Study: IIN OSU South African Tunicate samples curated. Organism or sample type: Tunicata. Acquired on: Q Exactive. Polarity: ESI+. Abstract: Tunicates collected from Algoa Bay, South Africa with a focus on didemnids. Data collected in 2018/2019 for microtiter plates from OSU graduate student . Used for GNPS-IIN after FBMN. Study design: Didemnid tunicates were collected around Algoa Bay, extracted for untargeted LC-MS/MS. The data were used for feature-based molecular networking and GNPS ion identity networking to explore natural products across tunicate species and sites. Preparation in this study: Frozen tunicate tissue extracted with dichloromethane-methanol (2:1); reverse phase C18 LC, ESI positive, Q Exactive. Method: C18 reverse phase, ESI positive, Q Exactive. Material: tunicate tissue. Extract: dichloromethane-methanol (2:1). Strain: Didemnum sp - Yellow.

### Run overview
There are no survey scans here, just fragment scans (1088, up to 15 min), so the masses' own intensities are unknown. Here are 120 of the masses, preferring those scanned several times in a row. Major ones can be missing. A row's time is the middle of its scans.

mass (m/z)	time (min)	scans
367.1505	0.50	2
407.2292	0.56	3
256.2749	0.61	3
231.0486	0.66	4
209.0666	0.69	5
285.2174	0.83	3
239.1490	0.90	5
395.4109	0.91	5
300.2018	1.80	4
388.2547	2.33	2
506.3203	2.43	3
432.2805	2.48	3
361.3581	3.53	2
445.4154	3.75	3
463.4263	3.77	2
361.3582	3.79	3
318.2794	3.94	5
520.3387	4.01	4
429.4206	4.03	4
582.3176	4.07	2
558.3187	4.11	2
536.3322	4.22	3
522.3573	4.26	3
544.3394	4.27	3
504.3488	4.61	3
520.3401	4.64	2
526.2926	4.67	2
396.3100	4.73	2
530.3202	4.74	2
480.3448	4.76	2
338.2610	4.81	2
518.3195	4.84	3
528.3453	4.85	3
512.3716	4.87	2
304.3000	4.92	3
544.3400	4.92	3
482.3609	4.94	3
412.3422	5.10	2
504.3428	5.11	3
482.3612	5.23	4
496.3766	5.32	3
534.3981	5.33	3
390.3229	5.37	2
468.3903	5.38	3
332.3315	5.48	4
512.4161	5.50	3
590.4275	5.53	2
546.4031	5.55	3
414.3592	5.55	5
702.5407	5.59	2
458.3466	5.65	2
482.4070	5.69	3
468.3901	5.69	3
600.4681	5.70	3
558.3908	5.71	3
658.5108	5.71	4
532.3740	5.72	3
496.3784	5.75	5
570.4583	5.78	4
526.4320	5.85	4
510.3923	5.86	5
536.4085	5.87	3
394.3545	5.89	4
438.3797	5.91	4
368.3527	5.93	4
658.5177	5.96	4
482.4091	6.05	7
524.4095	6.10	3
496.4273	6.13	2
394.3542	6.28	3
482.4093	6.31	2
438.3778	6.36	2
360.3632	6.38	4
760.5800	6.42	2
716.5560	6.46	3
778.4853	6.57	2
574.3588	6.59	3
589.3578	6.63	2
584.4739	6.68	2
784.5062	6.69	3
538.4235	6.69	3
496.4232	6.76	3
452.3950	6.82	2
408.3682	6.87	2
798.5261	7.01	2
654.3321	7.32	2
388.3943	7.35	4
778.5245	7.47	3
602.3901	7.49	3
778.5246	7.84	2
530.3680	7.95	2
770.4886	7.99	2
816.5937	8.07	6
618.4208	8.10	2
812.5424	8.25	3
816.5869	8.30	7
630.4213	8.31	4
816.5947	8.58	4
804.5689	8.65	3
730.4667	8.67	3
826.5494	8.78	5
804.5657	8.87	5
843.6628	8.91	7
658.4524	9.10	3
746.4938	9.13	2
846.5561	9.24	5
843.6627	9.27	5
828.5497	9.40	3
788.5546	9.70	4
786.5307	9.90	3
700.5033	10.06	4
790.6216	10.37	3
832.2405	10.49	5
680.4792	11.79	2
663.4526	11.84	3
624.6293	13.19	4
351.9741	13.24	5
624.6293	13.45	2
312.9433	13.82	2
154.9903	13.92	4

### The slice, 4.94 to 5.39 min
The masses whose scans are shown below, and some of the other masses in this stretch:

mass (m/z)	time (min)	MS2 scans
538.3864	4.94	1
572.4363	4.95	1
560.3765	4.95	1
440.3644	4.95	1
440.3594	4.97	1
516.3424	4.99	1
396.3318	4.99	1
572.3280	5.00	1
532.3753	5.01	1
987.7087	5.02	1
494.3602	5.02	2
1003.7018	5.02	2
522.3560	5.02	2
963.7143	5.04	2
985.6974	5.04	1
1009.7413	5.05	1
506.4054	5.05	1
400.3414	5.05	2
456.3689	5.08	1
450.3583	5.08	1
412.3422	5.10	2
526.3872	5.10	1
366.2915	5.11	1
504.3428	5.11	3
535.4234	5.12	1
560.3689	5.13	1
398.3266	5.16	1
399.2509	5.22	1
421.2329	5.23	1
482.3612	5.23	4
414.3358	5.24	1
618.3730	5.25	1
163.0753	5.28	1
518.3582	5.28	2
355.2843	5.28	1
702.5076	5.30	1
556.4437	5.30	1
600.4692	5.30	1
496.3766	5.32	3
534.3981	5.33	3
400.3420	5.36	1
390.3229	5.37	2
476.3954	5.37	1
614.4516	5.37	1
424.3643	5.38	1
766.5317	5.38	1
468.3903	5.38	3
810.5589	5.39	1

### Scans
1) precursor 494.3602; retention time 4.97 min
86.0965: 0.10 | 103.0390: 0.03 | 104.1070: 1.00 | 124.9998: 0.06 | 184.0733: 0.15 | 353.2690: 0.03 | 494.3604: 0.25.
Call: Lipid LPC O-17:1 (C25H52NO6P, [M+H]+); chains and positions are not fixed. Estimated probability 0.92.
Peaks:
86.0965: C5H12N+
104.1070: C5H14NO+
124.9998: C2H6O4P+
494.3604: C25H53NO6P+ precursor

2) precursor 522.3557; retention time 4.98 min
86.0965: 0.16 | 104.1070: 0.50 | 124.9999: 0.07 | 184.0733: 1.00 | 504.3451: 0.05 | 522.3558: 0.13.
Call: Fragments are those of a lysophosphatidylcholine. Mass fits LPC 18:1, C26H52NO7P, as [M+H]+.
Peaks:
86.0965: C5H12N+
104.1070: C5H14NO+
124.9999: C2H6O4P+
504.3451: C26H51NO6P+ loss of H2O
522.3558: C26H53NO7P+ precursor

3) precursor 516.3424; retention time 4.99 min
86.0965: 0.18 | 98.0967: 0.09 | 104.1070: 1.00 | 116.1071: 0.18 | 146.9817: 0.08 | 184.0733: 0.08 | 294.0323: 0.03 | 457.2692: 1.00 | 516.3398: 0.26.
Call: Comes out with scan 1, and the two masses fit one molecule, C25H52NO6P, as [M+H]+ there and [M+Na]+ here. The ion is then C25H52NNaO6P+.
Peaks:
86.0965: C5H12N+
98.0967: C6H12N+
104.1070: C5H14NO+
116.1071: C6H14NO+
146.9817: C2H5NaO4P+
457.2692: C22H43NaO6P+ loss of C3H9N
516.3398: C25H52NNaO6P+ precursor

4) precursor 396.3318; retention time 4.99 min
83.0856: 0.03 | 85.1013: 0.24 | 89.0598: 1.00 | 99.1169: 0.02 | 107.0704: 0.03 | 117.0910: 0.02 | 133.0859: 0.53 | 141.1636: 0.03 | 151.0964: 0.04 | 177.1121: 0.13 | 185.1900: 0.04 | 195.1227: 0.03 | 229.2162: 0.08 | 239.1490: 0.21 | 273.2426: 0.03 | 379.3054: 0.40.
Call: Tentatively 2-[2-[2-[2-(2-decoxyethoxy)ethoxy]ethoxy]ethoxy]ethanol, CCCCCCCCCCOCCOCCOCCOCCOCCO or a related isomer (C20H42O6, [M+NH4]+). Estimated probability 0.51.
Peaks:
85.1013: C6H13+
89.0598: C4H9O2+
133.0859: C6H13O3+
151.0964: C6H15O4+
177.1121: C8H17O4+
239.1490: C10H23O6+
379.3054: C20H43O6+ loss of NH3

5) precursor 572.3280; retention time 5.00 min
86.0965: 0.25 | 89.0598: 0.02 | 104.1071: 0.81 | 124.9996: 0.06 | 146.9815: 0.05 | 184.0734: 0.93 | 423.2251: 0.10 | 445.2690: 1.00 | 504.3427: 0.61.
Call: By mass alone: 104.1071 C5H14NO+, 86.0965 C5H12N+. Often a marker: 104.1071 (choline); isomers are possible.

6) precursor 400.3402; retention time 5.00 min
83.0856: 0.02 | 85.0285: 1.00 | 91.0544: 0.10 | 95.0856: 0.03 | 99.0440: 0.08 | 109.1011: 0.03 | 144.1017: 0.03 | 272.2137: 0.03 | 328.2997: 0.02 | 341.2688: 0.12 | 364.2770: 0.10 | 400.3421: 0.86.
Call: Lipid: CAR 16:0 (C23H45NO4, [M+H]+). The spectrum gives chain length, not branching or attachment site.
Peaks:
85.0285: C4H5O2+
91.0544: C7H7+
99.0440: C5H7O2+
341.2688: C20H37O4+ loss of C3H9N
400.3421: C23H46NO4+ precursor

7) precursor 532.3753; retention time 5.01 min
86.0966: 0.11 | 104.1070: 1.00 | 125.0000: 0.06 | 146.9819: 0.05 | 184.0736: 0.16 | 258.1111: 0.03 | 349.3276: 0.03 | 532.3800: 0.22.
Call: Tentatively the lipid LPC O-20:3 (C28H54NO6P, [M+H]+). Estimated probability 0.79.
Peaks:
86.0966: C5H12N+
104.1070: C5H14NO+
125.0000: C2H6O4P+
532.3800: C28H55NO6P+ precursor

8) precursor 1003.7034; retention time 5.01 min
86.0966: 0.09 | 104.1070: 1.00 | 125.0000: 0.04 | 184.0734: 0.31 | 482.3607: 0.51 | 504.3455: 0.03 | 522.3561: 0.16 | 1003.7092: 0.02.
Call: By mass alone: 104.1070 C5H14NO+, 86.0966 C5H12N+. Often a marker: 104.1070 (choline); isomers are possible.

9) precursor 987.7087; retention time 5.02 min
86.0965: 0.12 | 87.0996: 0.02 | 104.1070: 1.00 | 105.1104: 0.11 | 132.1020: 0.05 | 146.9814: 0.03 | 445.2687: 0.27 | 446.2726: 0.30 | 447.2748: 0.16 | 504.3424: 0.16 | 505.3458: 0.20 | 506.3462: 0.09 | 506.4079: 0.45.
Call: By mass alone: 104.1070 C5H14NO+, 86.0965 C5H12N+. Often a marker: 104.1070 (choline); isomers are possible.

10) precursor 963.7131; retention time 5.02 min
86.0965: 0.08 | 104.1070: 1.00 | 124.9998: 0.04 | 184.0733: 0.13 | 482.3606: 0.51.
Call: Ion formula probably C48H105N2O12P2+. Estimated probability 0.89.
Peaks:
86.0965: C5H12N+
104.1070: C5H14NO+
124.9998: C2H6O4P+
482.3606: C24H53NO6P+

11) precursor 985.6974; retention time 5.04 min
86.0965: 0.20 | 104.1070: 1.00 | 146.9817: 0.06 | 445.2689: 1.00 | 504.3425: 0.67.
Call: Ion formula probably C48H104N2NaO12P2+. Estimated probability 0.84.
Peaks:
86.0965: C5H12N+
104.1070: C5H14NO+
504.3425: C24H52NNaO6P+

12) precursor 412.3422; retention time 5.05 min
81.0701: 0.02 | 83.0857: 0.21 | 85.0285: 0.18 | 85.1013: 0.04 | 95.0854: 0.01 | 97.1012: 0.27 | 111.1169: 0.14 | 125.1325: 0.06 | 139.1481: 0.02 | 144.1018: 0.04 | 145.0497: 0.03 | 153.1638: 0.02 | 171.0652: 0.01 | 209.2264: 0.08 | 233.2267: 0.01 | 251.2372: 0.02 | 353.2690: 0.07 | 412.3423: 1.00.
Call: Fragments are those of a acylcarnitine. Mass fits CAR 17:1, C24H45NO4, as [M+H]+. The chain is known only by its carbons and double bonds.
Peaks:
81.0701: C6H9+
83.0857: C6H11+
85.0285: C4H5O2+
85.1013: C6H13+
95.0854: C7H11+
97.1012: C7H13+
111.1169: C8H15+
125.1325: C9H17+
139.1481: C10H19+
144.1018: C7H14NO2+
145.0497: C6H9O4+
153.1638: C11H21+
171.0652: C8H11O4+
209.2264: C15H29+
251.2372: C17H31O+
353.2690: C21H37O4+ loss of C3H9N
412.3423: C24H46NO4+ precursor

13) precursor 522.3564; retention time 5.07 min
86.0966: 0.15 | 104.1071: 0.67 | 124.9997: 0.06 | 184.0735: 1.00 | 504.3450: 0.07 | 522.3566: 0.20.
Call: [M+H]+ of LPC 18:1, C26H52NO7P (rule-based lipid annotation).
Peaks:
86.0966: C5H12N+
104.1071: C5H14NO+
124.9997: C2H6O4P+
504.3450: C26H51NO6P+ loss of H2O
522.3566: C26H53NO7P+ precursor

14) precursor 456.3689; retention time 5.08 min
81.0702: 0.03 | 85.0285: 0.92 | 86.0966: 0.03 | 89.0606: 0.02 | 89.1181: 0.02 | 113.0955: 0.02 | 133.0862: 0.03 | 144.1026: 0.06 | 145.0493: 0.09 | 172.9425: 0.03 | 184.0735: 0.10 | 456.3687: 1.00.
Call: CAR 19:1;O, C26H49NO5, [M+H]+; acylcarnitine by its class-specific fragments.
Peaks:
85.0285: C4H5O2+
144.1026: C7H14NO2+
145.0493: C6H9O4+
456.3687: C26H50NO5+ precursor

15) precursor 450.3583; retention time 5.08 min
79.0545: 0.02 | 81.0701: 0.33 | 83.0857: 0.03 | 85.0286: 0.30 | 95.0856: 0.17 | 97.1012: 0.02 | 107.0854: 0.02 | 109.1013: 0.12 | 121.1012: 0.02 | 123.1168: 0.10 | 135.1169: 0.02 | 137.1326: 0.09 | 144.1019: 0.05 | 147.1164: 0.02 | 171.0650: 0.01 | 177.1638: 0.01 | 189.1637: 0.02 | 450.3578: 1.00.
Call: [M+H]+ of CAR 20:3, C27H47NO4 (rule-based lipid annotation).
Peaks:
79.0545: C6H7+
81.0701: C6H9+
83.0857: C6H11+
85.0286: C4H5O2+
95.0856: C7H11+
97.1012: C7H13+
107.0854: C8H11+
109.1013: C8H13+
121.1012: C9H13+
123.1168: C9H15+
135.1169: C10H15+
137.1326: C10H17+
144.1019: C7H14NO2+
147.1164: C11H15+
189.1637: C14H21+
450.3578: C27H48NO4+ precursor

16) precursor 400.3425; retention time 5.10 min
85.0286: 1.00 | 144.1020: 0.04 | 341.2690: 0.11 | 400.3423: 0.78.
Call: Level 3: CAR 16:0 | C23H45NO4 | [M+H]+.
Peaks:
85.0286: C4H5O2+
341.2690: C20H37O4+ loss of C3H9N
400.3423: C23H46NO4+ precursor

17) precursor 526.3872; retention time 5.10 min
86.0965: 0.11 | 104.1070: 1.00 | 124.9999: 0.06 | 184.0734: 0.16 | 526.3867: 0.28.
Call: The ion is C26H57NO7P+. Estimated probability 1.00. Likely class: Glycerophospholipids.
Peaks:
86.0965: C5H12N+
104.1070: C5H14NO+
124.9999: C2H6O4P+
526.3867: C26H57NO7P+ precursor

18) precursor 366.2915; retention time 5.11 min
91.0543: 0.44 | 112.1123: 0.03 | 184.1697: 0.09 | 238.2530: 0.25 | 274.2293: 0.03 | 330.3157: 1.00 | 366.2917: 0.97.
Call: Likely formula C23H40ClN ([M+H]+, ion C23H41ClN+). Estimated probability 0.95.
Peaks:
91.0543: C7H7+
238.2530: C16H32N+
330.3157: C23H40N+ loss of HCl
366.2917: C23H41ClN+ precursor

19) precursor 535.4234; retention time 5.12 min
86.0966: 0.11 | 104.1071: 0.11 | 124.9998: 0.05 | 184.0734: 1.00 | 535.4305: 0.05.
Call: Ion formula probably C28H60N2O5P+. Estimated probability 0.83.
Peaks:
86.0966: C5H12N+
104.1071: C5H14NO+
124.9998: C2H6O4P+

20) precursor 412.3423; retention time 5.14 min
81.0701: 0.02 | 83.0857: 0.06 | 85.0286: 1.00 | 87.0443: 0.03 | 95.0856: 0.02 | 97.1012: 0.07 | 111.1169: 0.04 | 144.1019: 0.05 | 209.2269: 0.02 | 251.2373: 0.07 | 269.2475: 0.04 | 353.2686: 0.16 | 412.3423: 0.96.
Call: Fragments are those of a acylcarnitine. Mass fits CAR 17:1, C24H45NO4, as [M+H]+.
Peaks:
83.0857: C6H11+
85.0286: C4H5O2+
97.1012: C7H13+
144.1019: C7H14NO2+
251.2373: C17H31O+
269.2475: C17H33O2+
353.2686: C21H37O4+ loss of C3H9N
412.3423: C24H46NO4+ precursor

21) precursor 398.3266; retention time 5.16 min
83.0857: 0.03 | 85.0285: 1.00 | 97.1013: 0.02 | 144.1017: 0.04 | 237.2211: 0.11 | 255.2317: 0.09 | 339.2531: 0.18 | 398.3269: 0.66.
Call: CAR 16:1, C23H43NO4, [M+H]+; acylcarnitine by its class-specific fragments.
Peaks:
85.0285: C4H5O2+
237.2211: C16H29O+
255.2317: C16H31O2+
339.2531: C20H35O4+ loss of C3H9N
398.3269: C23H44NO4+ precursor

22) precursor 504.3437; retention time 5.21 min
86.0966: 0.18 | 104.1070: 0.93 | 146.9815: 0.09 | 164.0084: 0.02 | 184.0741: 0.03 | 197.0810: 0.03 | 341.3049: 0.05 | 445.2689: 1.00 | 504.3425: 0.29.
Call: Tentatively the lipid LPC O-16:0 (C24H52NO6P, [M+Na]+). Estimated probability 0.64.
Peaks:
86.0966: C5H12N+
104.1070: C5H14NO+
146.9815: C2H5NaO4P+
341.3049: C21H41O3+
445.2689: C21H43NaO6P+ loss of C3H9N
504.3425: C24H52NNaO6P+ precursor

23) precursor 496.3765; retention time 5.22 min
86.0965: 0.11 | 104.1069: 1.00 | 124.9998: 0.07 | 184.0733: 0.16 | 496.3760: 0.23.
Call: Likely the lipid LPC O-17:0 (C25H54NO6P, [M+H]+). Estimated probability 0.80.
Peaks:
86.0965: C5H12N+
104.1069: C5H14NO+
124.9998: C2H6O4P+
496.3760: C25H55NO6P+ precursor

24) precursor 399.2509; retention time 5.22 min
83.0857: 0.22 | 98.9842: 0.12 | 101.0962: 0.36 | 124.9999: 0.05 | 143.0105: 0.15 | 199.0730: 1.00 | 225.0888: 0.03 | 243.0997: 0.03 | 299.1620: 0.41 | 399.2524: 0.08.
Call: [M+H]+ of Tri(butoxyethyl)phosphate (C18H39O7P); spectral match. CCCCOCCOP(=O)(OCCOCCCC)OCCOCCCC.
Peaks:
83.0857: C6H11+
98.9842: H4O4P+
101.0962: C6H13O+ (*CCOCCCC)
124.9999: C2H6O4P+
143.0105: C2H8O5P+
199.0730: C6H16O5P+
225.0888: C8H18O5P+
243.0997: C8H20O6P+
299.1620: C12H28O6P+ (*OP(=O)(OCCOCCCC)OCCOCCCC)
399.2524: C18H40O7P+ precursor

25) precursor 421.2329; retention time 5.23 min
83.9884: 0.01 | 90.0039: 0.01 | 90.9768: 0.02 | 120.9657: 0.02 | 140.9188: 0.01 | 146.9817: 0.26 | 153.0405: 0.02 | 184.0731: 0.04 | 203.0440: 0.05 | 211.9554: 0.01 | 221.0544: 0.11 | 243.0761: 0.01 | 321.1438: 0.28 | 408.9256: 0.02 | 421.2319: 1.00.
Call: Comes out with scan 24, and together they fit one molecule, C18H39O7P, as [M+H]+ there and [M+Na]+ here. That would make the ion C18H39NaO7P+.
Ranked candidates for C18H39O7P [M+Na]+:
Tri(butoxyethyl)phosphate, CCCCOCCOP(=O)(OCCOCCCC)OCCOCCCC: 17%
something else: 83%
Peaks:
146.9817: C2H5NaO4P+
203.0440: C6H13NaO4P+
221.0544: C6H15NaO5P+
321.1438: C12H27NaO6P+
421.2319: C18H39NaO7P+ precursor

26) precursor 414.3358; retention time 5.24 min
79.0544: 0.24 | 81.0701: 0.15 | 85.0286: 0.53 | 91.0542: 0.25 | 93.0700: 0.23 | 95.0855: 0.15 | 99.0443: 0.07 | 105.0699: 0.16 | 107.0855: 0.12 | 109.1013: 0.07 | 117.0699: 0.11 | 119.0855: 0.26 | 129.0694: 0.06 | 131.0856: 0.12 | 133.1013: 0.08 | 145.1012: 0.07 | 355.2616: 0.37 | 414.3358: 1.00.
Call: Likely the lipid FA 22:6 ester of choline (C27H44NO2, [M]+). Estimated probability 0.72.
Peaks:
79.0544: C6H7+
81.0701: C6H9+
85.0286: C4H5O2+
91.0542: C7H7+
93.0700: C7H9+
95.0855: C7H11+
99.0443: C5H7O2+
105.0699: C8H9+
107.0855: C8H11+
109.1013: C8H13+
117.0699: C9H9+
119.0855: C9H11+
129.0694: C10H9+
131.0856: C10H11+
133.1013: C10H13+
145.1012: C11H13+
414.3358: C27H44NO2+ precursor

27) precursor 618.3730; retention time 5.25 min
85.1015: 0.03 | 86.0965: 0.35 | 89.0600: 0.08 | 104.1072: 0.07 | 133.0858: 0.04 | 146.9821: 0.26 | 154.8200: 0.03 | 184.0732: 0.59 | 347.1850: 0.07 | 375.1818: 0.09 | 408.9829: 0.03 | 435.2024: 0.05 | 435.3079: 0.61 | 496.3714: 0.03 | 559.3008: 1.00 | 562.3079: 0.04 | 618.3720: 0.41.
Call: Ion formula probably C29H58NNaO9P+. Estimated probability 0.55.
Peaks:
86.0965: C5H12N+
89.0600: C4H9O2+
104.1072: C5H14NO+
133.0858: C6H13O3+
146.9821: C2H5NaO4P+
435.3079: C24H44NaO5+
559.3008: C26H49NaO9P+ loss of C3H9N
618.3720: C29H58NNaO9P+ precursor

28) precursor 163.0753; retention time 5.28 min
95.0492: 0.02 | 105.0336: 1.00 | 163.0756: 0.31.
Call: Likely formula C10H10O2 ([M+H]+, ion C10H11O2+). Estimated probability 0.87.
Ranked candidates for C10H10O2 [M+H]+:
Allyl benzoate, C=CCOC(=O)c1ccccc1: 34%
Benzoylacetone, CC(=O)CC(=O)c1ccccc1: 22%
1-(7-methoxycyclohepta-1,3,4,6-tetraen-1-yl)ethanone, COC1=CC=C=CC=C1C(C)=O: 8%
something else: 36%
Peaks:
105.0336: C7H5O+ loss of C3H6O
163.0756: C10H11O2+ precursor

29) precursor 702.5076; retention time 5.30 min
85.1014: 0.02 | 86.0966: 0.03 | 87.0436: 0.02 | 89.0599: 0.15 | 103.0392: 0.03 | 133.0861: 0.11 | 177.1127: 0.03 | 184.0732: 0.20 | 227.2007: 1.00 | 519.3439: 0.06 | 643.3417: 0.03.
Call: Formula candidates: C38H73NO8P+ 0.87. Top candidate: [M+H]+ of C38H72NO8P. If C38H73NO8P+: fragment formulas: 519.3439 C27H52O7P+, 227.2007 C14H27O2+.

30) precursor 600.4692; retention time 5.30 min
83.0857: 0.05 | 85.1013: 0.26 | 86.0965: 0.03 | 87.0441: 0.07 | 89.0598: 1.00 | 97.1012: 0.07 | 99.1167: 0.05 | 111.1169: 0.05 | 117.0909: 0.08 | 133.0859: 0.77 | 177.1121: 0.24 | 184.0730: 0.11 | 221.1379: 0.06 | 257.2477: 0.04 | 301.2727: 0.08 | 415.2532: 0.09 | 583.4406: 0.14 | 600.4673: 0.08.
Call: Likely formula C30H62O10 ([M+NH4]+, ion C30H66NO10+). Estimated probability 0.96.
Ranked candidates for C30H62O10 [M+NH4]+:
CCCCCCCCCCOCC(C)OCC(C)OCCOCCOCCOCCOCCOCCOCCO: 51%
Polidocanol, CCCCCCCCCCCCOCCOCCOCCOCCOCCOCCOCCOCCOCCO: 3%
something else: 46%
Peaks:
83.0857: C6H11+
85.1013: C6H13+
87.0441: C4H7O2+
89.0598: C4H9O2+
97.1012: C7H13+
99.1167: C7H15+
111.1169: C8H15+
117.0909: C6H13O2+
133.0859: C6H13O3+
177.1121: C8H17O4+
221.1379: C10H21O5+
257.2477: C16H33O2+
301.2727: C18H37O3+
415.2532: C18H39O10+
583.4406: C30H63O10+ loss of NH3
600.4673: C30H66NO10+ precursor

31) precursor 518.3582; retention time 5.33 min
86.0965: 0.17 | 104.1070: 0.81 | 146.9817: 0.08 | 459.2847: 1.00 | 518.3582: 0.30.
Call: Elutes with scan 23, and together they fit one molecule, C25H54NO6P, as [M+H]+ there and [M+Na]+ here. Likely the lipid LPC O-17:0 (C25H54NO6P, [M+Na]+). Estimated probability 0.74.
Peaks:
86.0965: C5H12N+
104.1070: C5H14NO+
146.9817: C2H5NaO4P+
459.2847: C22H45NaO6P+ loss of C3H9N
518.3582: C25H54NNaO6P+ precursor

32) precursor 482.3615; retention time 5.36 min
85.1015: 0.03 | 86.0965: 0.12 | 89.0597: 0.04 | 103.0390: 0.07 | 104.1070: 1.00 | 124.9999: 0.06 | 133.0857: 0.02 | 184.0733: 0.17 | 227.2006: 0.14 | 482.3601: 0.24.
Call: Likely the lipid LPC O-16:0 (C24H52NO6P, [M+H]+). Estimated probability 0.82.
Peaks:
86.0965: C5H12N+
103.0390: C4H7O3+
104.1070: C5H14NO+
124.9999: C2H6O4P+
227.2006: C14H27O2+
482.3601: C24H53NO6P+ precursor

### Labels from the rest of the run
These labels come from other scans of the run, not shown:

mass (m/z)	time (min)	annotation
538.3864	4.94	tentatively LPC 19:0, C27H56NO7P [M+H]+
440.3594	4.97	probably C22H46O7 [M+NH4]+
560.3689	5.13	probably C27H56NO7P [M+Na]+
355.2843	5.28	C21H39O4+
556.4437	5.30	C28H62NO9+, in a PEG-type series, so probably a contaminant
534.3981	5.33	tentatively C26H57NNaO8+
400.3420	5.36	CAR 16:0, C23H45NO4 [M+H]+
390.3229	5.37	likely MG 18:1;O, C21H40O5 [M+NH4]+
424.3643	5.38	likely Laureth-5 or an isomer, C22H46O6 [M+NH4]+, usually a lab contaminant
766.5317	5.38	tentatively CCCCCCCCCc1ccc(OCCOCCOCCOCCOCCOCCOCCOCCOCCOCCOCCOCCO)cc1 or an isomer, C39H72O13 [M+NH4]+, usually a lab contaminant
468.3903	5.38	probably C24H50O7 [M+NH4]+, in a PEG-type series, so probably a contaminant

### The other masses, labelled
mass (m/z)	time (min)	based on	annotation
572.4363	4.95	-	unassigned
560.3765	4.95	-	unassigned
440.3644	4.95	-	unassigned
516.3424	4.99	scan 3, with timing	probably [M+Na]+ of the molecule that gives 494.3602 (LPC O-17:1)
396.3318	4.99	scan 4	tentatively 2-[2-[2-[2-(2-decoxyethoxy)ethoxy]ethoxy]ethoxy]ethanol or an isomer, C20H42O6 [M+NH4]+, usually a lab contaminant
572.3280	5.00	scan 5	unassigned
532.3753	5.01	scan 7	tentatively LPC O-20:3, C28H54NO6P [M+H]+
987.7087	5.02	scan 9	unassigned
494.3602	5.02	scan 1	LPC O-17:1, C25H52NO6P [M+H]+
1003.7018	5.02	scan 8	unassigned
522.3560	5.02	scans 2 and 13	LPC 18:1, C26H52NO7P [M+H]+
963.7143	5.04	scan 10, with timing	probably [2M+H]+ of the molecule that gives 504.3428 (tentatively LPC O-16:0)
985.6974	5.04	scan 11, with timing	probably [2M+Na]+ of the molecule that gives 504.3428 (tentatively LPC O-16:0)
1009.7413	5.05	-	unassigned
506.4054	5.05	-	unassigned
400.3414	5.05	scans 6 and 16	CAR 16:0, C23H45NO4 [M+H]+
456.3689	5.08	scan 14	CAR 19:1;O, C26H49NO5 [M+H]+
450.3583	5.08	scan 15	CAR 20:3, C27H47NO4 [M+H]+
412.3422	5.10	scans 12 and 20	CAR 17:1, C24H45NO4 [M+H]+
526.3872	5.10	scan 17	C26H57NO7P+
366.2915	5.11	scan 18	probably C23H40ClN [M+H]+
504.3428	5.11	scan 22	tentatively LPC O-16:0, C24H52NO6P [M+Na]+
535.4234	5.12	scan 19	tentatively C28H60N2O5P+
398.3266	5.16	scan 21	CAR 16:1, C23H43NO4 [M+H]+
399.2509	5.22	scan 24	putatively Tri(butoxyethyl)phosphate, C18H39O7P [M+H]+, usually a lab contaminant
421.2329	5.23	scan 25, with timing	probably [M+Na]+ of the molecule that gives 399.2509 (putatively Tri(butoxyethyl)phosphate), usually a lab contaminant
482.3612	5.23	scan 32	likely LPC O-16:0, C24H52NO6P [M+H]+
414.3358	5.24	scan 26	likely FA 22:6 ester of choline, C27H44NO2 [M]+
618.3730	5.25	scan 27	tentatively C29H58NNaO9P+
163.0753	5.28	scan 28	probably C10H10O2 [M+H]+
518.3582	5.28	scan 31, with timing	probably [M+Na]+ of the molecule that gives 496.3766 (likely LPC O-17:0)
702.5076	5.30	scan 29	unassigned
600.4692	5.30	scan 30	probably C30H62O10 [M+NH4]+, in a PEG-type series, so probably a contaminant
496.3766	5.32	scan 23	likely LPC O-17:0, C25H54NO6P [M+H]+
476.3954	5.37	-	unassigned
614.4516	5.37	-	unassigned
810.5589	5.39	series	probably an ethoxylated polymer, one of a series with steps of C2H4O

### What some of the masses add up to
- At 5.02 min, 2 masses probably come from one molecule, LPC O-17:1 (C25H52NO6P): 494.3602 [M+H]+ and 516.3424 [M+Na]+.
- At 5.11 min, 3 masses probably come from one molecule, tentatively LPC O-16:0 (C24H52NO6P): 504.3428 [M+Na]+, 963.7143 [2M+H]+ and 985.6974 [2M+Na]+.
- At 5.22 min, 2 masses probably come from one molecule, putatively Tri(butoxyethyl)phosphate (C18H39O7P), usually a lab contaminant: 399.2509 [M+H]+ and 421.2329 [M+Na]+.
- At 5.32 min, 2 masses probably come from one molecule, likely LPC O-17:0 (C25H54NO6P): 496.3766 [M+H]+ and 518.3582 [M+Na]+.